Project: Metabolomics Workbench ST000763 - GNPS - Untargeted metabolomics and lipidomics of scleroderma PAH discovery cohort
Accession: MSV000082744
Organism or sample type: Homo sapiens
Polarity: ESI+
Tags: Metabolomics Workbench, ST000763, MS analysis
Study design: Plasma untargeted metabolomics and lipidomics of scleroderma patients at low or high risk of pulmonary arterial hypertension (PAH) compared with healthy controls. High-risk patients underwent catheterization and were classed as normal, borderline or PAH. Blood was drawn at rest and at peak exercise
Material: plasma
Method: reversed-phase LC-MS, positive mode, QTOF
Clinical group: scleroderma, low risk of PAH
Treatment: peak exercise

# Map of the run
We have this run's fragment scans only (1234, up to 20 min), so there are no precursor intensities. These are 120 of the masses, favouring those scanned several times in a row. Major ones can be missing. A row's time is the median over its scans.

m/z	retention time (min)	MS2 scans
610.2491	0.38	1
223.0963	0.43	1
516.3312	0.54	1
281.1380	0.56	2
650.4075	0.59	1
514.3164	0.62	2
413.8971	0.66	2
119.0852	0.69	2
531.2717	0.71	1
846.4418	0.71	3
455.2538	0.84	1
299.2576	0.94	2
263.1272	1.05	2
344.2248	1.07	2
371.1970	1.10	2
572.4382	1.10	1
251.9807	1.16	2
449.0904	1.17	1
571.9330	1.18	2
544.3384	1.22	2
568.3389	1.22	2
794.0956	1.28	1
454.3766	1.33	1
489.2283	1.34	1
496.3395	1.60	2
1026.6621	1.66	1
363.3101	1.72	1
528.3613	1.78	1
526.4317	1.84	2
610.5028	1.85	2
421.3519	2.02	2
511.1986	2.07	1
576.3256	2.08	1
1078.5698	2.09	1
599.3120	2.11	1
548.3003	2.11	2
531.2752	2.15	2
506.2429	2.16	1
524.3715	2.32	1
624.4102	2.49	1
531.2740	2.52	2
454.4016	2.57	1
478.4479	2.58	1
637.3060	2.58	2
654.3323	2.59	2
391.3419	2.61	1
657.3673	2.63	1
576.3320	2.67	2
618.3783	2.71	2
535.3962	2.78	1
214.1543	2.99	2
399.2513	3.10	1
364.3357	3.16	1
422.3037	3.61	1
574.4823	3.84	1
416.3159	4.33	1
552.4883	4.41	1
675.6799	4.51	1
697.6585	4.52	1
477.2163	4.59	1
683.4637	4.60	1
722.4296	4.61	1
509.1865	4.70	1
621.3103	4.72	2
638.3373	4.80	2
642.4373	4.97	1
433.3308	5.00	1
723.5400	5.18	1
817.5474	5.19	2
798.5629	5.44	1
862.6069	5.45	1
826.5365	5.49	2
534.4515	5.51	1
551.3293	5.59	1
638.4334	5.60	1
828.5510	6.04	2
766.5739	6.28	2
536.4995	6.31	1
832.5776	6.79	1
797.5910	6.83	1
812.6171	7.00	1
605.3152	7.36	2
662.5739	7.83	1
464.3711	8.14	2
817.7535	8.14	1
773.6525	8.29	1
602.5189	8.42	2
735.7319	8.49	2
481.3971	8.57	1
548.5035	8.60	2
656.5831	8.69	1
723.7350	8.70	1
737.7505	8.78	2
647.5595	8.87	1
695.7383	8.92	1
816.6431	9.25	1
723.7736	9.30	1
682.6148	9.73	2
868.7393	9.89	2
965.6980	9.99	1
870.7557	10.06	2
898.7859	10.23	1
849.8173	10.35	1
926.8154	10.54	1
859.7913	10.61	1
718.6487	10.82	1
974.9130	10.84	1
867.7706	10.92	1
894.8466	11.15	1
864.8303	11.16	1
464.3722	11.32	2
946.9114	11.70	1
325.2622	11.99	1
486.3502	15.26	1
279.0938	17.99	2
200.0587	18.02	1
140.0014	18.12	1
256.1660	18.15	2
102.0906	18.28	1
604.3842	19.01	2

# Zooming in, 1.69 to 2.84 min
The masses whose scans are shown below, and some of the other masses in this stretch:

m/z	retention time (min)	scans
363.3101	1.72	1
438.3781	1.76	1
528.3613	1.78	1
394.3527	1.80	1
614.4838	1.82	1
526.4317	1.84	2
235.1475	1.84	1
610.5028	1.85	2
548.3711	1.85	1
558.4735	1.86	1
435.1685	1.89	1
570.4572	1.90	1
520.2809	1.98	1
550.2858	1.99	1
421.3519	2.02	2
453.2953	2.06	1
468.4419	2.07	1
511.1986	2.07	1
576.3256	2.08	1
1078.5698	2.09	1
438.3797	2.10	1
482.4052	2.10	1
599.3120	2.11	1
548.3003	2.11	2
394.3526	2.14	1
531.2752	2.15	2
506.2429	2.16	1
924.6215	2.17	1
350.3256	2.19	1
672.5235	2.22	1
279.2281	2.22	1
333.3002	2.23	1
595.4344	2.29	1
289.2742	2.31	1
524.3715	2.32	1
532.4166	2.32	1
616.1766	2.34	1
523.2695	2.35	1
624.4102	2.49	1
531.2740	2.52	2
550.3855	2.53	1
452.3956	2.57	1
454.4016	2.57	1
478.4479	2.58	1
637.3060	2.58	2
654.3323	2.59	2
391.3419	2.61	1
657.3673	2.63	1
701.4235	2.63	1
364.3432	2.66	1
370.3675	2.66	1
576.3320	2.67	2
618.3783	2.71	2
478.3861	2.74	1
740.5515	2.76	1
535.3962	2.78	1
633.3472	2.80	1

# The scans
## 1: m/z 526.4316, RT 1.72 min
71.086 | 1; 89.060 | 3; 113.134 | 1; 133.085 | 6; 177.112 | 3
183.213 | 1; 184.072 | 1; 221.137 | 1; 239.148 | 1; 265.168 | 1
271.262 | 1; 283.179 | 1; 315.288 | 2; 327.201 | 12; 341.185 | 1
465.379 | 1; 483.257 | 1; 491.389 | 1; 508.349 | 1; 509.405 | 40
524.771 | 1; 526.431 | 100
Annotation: Ion C27H60NO8+, likely [M+NH4]+ of C27H56O8; structure open. Class: Organooxygen compounds.
Chance of each structure for C27H56O8 [M+NH4]+: CCCCCCCCCCCCCOCCOCCOCCOCCOCCOCCOCCO 0.38; CC(C)CCCCCCCCCCOCCOCCOCCOCCOCCOCCOCCO 0.09; other 0.53
Peak formulas, by exact mass: 526.431 = C27H60NO8+ precursor; 509.405 = C27H57O8+ loss of NH3; 327.201 = C14H31O8+

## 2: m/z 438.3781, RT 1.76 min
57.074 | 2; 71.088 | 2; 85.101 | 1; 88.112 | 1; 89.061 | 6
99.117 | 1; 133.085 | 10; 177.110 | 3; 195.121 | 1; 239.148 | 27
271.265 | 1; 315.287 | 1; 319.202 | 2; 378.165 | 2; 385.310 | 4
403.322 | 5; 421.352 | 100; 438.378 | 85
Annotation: Ion C23H52NO6+, likely [M+NH4]+ of C23H48O6; structure open. Class: Organooxygen compounds.
Chance of each structure for C23H48O6 [M+NH4]+: 2-[2-[2-[2-(2-tridecoxyethoxy)ethoxy]ethoxy]ethoxy]ethanol, CCCCCCCCCCCCCOCCOCCOCCOCCOCCO 0.46; other 0.54
Peak formulas, by exact mass: 438.378 = C23H52NO6+ precursor; 421.352 = C23H49O6+ loss of NH3; 239.148 = C10H23O6+

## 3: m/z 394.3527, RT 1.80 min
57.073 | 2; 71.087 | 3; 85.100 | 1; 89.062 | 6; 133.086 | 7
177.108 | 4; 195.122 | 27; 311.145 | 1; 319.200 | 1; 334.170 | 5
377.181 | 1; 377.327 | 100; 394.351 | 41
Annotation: Ion C21H48NO5+, likely [M+NH4]+ of C21H44O5; structure open. Class: Organooxygen compounds.
Chance of each structure for C21H44O5 [M+NH4]+: 2-[2-[2-(2-tridecoxyethoxy)ethoxy]ethoxy]ethanol, CCCCCCCCCCCCCOCCOCCOCCOCCO 0.26; 2-[2-[2-[2-(11-methyldodecoxy)ethoxy]ethoxy]ethoxy]ethanol, CC(C)CCCCCCCCCCOCCOCCOCCOCCO 0.03; other 0.71
Peak formulas, by exact mass: 394.351 = C21H48NO5+ precursor; 377.327 = C21H45O5+ loss of NH3; 195.122 = C8H19O5+

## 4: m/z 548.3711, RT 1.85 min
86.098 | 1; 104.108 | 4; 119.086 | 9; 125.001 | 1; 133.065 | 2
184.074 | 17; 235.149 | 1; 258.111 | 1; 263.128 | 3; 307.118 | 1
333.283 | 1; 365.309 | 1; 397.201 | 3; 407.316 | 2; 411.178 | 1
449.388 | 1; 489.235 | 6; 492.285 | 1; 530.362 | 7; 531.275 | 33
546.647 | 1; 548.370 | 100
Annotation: lysophosphatidylcholine; LPC 20:2; C28H54NO7P; [M+H]+.
Peak formulas, by exact mass: 548.370 = C28H55NO7P+ precursor; 530.362 = C28H53NO6P+ loss of H2O; 407.316 = C25H43O4+; 263.128 = C15H19O4+; 184.074 = C5H15NO4P+; 133.065 = C9H9O+; 119.086 = C9H11+

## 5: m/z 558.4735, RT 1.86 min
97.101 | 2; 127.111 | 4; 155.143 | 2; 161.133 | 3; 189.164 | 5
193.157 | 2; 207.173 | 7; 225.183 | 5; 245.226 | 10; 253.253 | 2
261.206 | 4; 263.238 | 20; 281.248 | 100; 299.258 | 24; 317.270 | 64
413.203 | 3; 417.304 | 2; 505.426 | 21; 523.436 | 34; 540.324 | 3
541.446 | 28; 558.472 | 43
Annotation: Tentative composition C32H64NO6+.
Peak formulas, by exact mass: 558.472 = C32H64NO6+ precursor; 541.446 = C32H61O6+ loss of NH3; 523.436 = C32H59O5+ loss of H2O + NH3; 505.426 = C32H57O4+ loss of 2 H2O + NH3; 317.270 = C18H37O4+; 299.258 = C18H35O3+; 281.248 = C18H33O2+; 263.238 = C18H31O+; 245.226 = C18H29+; 189.164 = C14H21+

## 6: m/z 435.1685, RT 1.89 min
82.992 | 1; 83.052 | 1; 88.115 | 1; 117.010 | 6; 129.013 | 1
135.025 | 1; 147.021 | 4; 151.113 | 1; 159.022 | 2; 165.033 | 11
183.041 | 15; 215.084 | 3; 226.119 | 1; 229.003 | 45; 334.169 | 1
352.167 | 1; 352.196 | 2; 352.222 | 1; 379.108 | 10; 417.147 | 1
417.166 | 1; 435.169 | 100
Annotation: Ion C19H33O7P2+, likely [M+H]+ of C19H32O7P2; structure open. Class: Benzene and substituted derivatives.
Chance of each structure for C19H32O7P2 [M+H]+: CC(C)(C)c1ccc(OP2OCC(CO)(COP(O)O)CO2)c(C(C)(C)C)c1 (in silico) 0.20; other 0.80
Peak formulas, by exact mass: 435.169 = C19H33O7P2+ precursor; 379.108 = C15H25O7P2+ loss of C4H8; 229.003 = C5H11O6P2+; 215.084 = C10H16O3P+; 159.022 = C6H8O3P+; 147.021 = C5H8O3P+

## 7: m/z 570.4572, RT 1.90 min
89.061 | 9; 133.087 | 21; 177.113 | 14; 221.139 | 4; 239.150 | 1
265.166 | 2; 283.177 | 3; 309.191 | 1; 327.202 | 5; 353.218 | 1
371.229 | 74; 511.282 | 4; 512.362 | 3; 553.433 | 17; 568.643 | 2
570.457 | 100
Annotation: Ion C29H64NO9+, likely [M+NH4]+ of C29H60O9; structure open. Class: Organooxygen compounds.
Chance of each structure for C29H60O9 [M+NH4]+: CCCCCCCCCCCC(C)OCCOCCOCCOCCOCCOCCOCCOCCO 0.23; CCCCCCCCCCCCCOCCOCCOCCOCCOCCOCCOCCOCCO 0.06; CCCCCCC(CCCCCC)OCCOCCOCCOCCOCCOCCOCCOCCO (in silico) 0.03; other 0.68
Peak formulas, by exact mass: 570.457 = C29H64NO9+ precursor; 553.433 = C29H61O9+ loss of NH3; 371.229 = C16H35O9+; 327.202 = C14H31O8+; 283.177 = C12H27O7+; 221.139 = C10H21O5+; 177.113 = C8H17O4+; 133.087 = C6H13O3+

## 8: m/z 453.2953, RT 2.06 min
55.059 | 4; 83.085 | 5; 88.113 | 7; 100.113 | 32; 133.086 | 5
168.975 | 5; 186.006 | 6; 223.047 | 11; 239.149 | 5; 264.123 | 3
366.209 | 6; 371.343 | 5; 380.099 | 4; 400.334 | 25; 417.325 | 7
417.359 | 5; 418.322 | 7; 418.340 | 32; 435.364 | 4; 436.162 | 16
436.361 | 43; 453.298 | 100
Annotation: Small ions: 100.113 C6H14N+, 88.113 C5H14N+, 83.085 C6H11+.

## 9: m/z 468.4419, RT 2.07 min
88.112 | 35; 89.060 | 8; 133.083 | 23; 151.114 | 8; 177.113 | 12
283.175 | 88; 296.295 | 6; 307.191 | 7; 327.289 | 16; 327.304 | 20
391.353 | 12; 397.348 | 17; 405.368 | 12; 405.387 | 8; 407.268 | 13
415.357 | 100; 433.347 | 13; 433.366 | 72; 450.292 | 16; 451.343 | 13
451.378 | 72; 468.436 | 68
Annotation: Small ions: 89.060 C4H9O2+, 88.112 C5H14N+.

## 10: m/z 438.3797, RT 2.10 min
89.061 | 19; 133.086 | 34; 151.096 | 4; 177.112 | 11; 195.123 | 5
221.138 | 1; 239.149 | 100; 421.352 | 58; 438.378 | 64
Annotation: Ion C23H52NO6+, likely [M+NH4]+ of C23H48O6; structure open. Class: Organooxygen compounds.
Chance of each structure for C23H48O6 [M+NH4]+: 2-[2-[2-[2-(2-tridecoxyethoxy)ethoxy]ethoxy]ethoxy]ethanol, CCCCCCCCCCCCCOCCOCCOCCOCCOCCO 0.20; CCCCCCCCCCCC(C)OCCOCCOCCOCCOCCO (in silico) 0.08; CC(C)CC(C)CCCC(C)CCOCCOCCOCCOCCOCCO 0.03; other 0.69
Peak formulas, by exact mass: 438.378 = C23H52NO6+ precursor; 421.352 = C23H49O6+ loss of NH3; 239.149 = C10H23O6+; 195.123 = C8H19O5+; 151.096 = C6H15O4+

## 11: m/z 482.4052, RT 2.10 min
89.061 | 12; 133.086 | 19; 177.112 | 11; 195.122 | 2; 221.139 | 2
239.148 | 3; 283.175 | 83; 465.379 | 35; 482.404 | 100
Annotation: Ion C25H56NO7+, likely [M+NH4]+ of C25H52O7; structure open. Class: Organooxygen compounds.
Chance of each structure for C25H52O7 [M+NH4]+: CCCCCCCCCCCCCOCCOCCOCCOCCOCCOCCO 0.22; CCCCCCCCCCCC(C)OCCOCCOCCOCCOCCOCCO (in silico) 0.10; other 0.68
Peak formulas, by exact mass: 482.404 = C25H56NO7+ precursor; 465.379 = C25H53O7+ loss of NH3; 283.175 = C12H27O7+; 239.148 = C10H23O6+

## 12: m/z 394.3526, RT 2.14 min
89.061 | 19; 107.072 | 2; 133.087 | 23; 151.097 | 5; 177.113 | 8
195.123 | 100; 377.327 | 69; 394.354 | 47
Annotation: Ion C21H48NO5+, likely [M+NH4]+ of C21H44O5; structure open. Class: Organooxygen compounds.
Chance of each structure for C21H44O5 [M+NH4]+: 2-[2-[2-(2-tridecoxyethoxy)ethoxy]ethoxy]ethanol, CCCCCCCCCCCCCOCCOCCOCCOCCO 0.26; 2-[2-[2-[2-(11-methyldodecoxy)ethoxy]ethoxy]ethoxy]ethanol, CC(C)CCCCCCCCCCOCCOCCOCCOCCO 0.03; other 0.71
Peak formulas, by exact mass: 394.354 = C21H48NO5+ precursor; 377.327 = C21H45O5+ loss of NH3; 195.123 = C8H19O5+; 151.097 = C6H15O4+

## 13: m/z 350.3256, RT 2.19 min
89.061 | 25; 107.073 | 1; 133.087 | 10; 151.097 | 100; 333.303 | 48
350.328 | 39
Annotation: Composition C19H44NO4+; not identified further. Another ion of the same compound would help confirm this.
Peak formulas, by exact mass: 350.328 = C19H44NO4+ precursor; 151.097 = C6H15O4+

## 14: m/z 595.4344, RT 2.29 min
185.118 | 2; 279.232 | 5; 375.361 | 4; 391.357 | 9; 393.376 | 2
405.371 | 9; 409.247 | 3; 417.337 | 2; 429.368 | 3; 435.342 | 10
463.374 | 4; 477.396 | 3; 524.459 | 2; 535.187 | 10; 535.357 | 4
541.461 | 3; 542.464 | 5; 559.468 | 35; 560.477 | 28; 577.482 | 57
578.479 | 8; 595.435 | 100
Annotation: Tentative composition C36H60NaO5+. Another ion of the same compound would help confirm this.

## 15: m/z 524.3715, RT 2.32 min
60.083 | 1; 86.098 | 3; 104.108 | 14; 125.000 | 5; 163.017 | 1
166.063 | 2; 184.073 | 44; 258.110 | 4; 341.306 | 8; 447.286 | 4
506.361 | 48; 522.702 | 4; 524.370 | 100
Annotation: lysophosphatidylcholine; LPC 18:0; C26H54NO7P; [M+H]+.
Peak formulas, by exact mass: 524.370 = C26H55NO7P+ precursor; 506.361 = C26H53NO6P+ loss of H2O; 447.286 = C23H44O6P+; 341.306 = C21H41O3+; 258.110 = C8H21NO6P+; 184.073 = C5H15NO4P+; 166.063 = C5H13NO3P+; 125.000 = C2H6O4P+; 104.108 = C5H14NO+

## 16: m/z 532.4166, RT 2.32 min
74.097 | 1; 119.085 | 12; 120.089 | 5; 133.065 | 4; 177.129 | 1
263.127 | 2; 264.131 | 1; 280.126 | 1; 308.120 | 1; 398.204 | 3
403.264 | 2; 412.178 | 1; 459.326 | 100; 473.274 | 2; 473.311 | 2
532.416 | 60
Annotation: Tentative formulas, best first: C36H54NO2+, score 0.25. Small ions: 119.085 C9H11+.

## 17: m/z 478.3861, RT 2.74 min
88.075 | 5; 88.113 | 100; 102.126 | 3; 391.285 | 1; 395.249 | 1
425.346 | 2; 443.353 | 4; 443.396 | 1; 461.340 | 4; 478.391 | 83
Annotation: Tentative composition C29H52NO4+. This scan alone may not settle the call.
Peak formulas, by exact mass: 478.391 = C29H52NO4+ precursor; 443.353 = C29H47O3+ loss of H2O + NH3; 88.113 = C5H14N+; 88.075 = C4H10NO+

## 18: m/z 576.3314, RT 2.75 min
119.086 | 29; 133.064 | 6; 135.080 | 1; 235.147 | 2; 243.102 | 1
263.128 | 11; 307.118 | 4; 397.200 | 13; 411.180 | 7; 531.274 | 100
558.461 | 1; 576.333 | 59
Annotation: Tentative formulas, best first: C35H46NO6+, score 0.61; C28H51NO9P+, score 0.18. If C35H46NO6+: fragments: 531.274 C33H39O6+, 411.180 C24H27O6+, 397.200 C24H29O5+, 307.118 C16H19O6+, 263.128 C15H19O4+, 133.064 C9H9O+, 119.086 C9H11+. Precursor loses C2H7N to 531.274.

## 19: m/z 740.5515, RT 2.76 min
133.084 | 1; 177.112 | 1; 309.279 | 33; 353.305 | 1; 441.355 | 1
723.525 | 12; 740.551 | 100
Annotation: Ion C38H78NO12+, likely [M+NH4]+ of C38H74O12; structure open. Class: Fatty Acyls.
Chance of each structure for C38H74O12 [M+NH4]+: CCCCCCCCC=CCCCCCCCC(=O)OCCOCCOCCOCCOCCOCCOCCOCCOCCOCCO (in silico) 0.19; other 0.81
Peak formulas, by exact mass: 740.551 = C38H78NO12+ precursor; 723.525 = C38H75O12+ loss of NH3; 309.279 = C20H37O2+

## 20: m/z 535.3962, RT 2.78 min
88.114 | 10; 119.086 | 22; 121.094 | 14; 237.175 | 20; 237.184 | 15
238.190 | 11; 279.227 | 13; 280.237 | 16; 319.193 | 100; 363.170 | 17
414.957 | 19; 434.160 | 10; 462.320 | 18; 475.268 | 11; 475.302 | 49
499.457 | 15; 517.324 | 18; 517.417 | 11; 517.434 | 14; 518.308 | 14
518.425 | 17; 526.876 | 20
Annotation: Small ions: 119.086 C9H11+.

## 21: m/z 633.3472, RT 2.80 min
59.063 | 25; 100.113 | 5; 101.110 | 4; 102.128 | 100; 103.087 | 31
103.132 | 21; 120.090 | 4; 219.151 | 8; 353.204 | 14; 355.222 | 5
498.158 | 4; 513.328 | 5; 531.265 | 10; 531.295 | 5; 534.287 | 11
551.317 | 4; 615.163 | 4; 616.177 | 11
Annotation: Small ions: 103.087 C4H11N2O+, 102.128 C6H16N+.

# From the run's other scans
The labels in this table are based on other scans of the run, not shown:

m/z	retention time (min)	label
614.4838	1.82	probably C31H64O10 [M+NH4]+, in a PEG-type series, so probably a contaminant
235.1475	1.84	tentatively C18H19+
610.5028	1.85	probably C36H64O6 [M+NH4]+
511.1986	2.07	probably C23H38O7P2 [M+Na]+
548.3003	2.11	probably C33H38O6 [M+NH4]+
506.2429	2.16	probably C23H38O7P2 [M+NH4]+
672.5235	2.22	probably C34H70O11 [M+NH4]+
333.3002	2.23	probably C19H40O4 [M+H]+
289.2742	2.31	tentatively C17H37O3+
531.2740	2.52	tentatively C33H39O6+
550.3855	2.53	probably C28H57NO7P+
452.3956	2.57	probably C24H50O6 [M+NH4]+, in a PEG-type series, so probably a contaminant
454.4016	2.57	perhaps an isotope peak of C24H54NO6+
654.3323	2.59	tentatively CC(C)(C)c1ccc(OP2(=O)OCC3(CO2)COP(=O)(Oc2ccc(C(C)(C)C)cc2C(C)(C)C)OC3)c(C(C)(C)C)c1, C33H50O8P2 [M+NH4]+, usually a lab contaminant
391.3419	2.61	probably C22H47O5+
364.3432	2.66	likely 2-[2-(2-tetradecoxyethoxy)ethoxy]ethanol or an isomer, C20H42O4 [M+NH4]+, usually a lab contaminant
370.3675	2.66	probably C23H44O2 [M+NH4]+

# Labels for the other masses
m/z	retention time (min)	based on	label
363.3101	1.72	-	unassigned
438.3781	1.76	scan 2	probably C23H48O6 [M+NH4]+, in a PEG-type series, so probably a contaminant
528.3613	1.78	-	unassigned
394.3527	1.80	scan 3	probably C21H44O5 [M+NH4]+, in a PEG-type series, so probably a contaminant
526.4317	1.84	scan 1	probably C27H56O8 [M+NH4]+, in a PEG-type series, so probably a contaminant
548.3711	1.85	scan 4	LPC 20:2, C28H54NO7P [M+H]+
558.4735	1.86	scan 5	tentatively C32H64NO6+
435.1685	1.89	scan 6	probably C19H32O7P2 [M+H]+
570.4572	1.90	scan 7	probably C29H60O9 [M+NH4]+, in a PEG-type series, so probably a contaminant
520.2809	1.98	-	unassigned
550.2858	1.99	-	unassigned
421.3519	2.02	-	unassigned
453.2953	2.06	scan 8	unassigned
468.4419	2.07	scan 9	unassigned
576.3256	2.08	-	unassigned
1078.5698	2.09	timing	probably [2M+NH4]+ of the molecule that gives 548.3003 (C33H38O6)
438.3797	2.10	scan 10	probably C23H48O6 [M+NH4]+, in a PEG-type series, so probably a contaminant
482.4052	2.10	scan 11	probably C25H52O7 [M+NH4]+, in a PEG-type series, so probably a contaminant
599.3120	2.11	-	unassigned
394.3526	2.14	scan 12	probably C21H44O5 [M+NH4]+, in a PEG-type series, so probably a contaminant
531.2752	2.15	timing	probably [M+H]+ of the molecule that gives 548.3003 (C33H38O6)
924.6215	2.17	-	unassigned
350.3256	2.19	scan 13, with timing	probably [M+NH4]+ of the molecule that gives 333.3002 (C19H40O4)
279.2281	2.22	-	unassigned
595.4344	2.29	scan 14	tentatively C36H60NaO5+
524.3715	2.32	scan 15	LPC 18:0, C26H54NO7P [M+H]+
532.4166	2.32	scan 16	unassigned
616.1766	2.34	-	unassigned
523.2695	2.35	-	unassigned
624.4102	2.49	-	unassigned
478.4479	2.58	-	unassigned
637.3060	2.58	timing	probably [M+H]+ of the molecule that gives 654.3323 (C33H50O8P2), usually a lab contaminant
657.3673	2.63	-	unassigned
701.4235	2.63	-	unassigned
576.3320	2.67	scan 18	unassigned
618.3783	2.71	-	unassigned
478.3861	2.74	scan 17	tentatively C29H52NO4+
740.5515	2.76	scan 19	probably C38H74O12 [M+NH4]+, in a PEG-type series, so probably a contaminant
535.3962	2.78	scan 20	unassigned
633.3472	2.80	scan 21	unassigned

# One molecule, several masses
- At 2.11 min, 3 masses probably come from one molecule, C33H38O6: 548.3003 [M+NH4]+, 531.2752 [M+H]+ and 1078.5698 [2M+NH4]+.
- At 2.23 min, 2 masses probably come from one molecule, C19H40O4: 333.3002 [M+H]+ and 350.3256 [M+NH4]+.
- At 2.59 min, 2 masses probably come from one molecule, tentatively CC(C)(C)c1ccc(OP2(=O)OCC3(CO2)COP(=O)(Oc2ccc(C(C)(C)C)cc2C(C)(C)C)OC3)c(C(C)(C)C)c1 (C33H50O8P2), usually a lab contaminant: 654.3323 [M+NH4]+ and 637.3060 [M+H]+.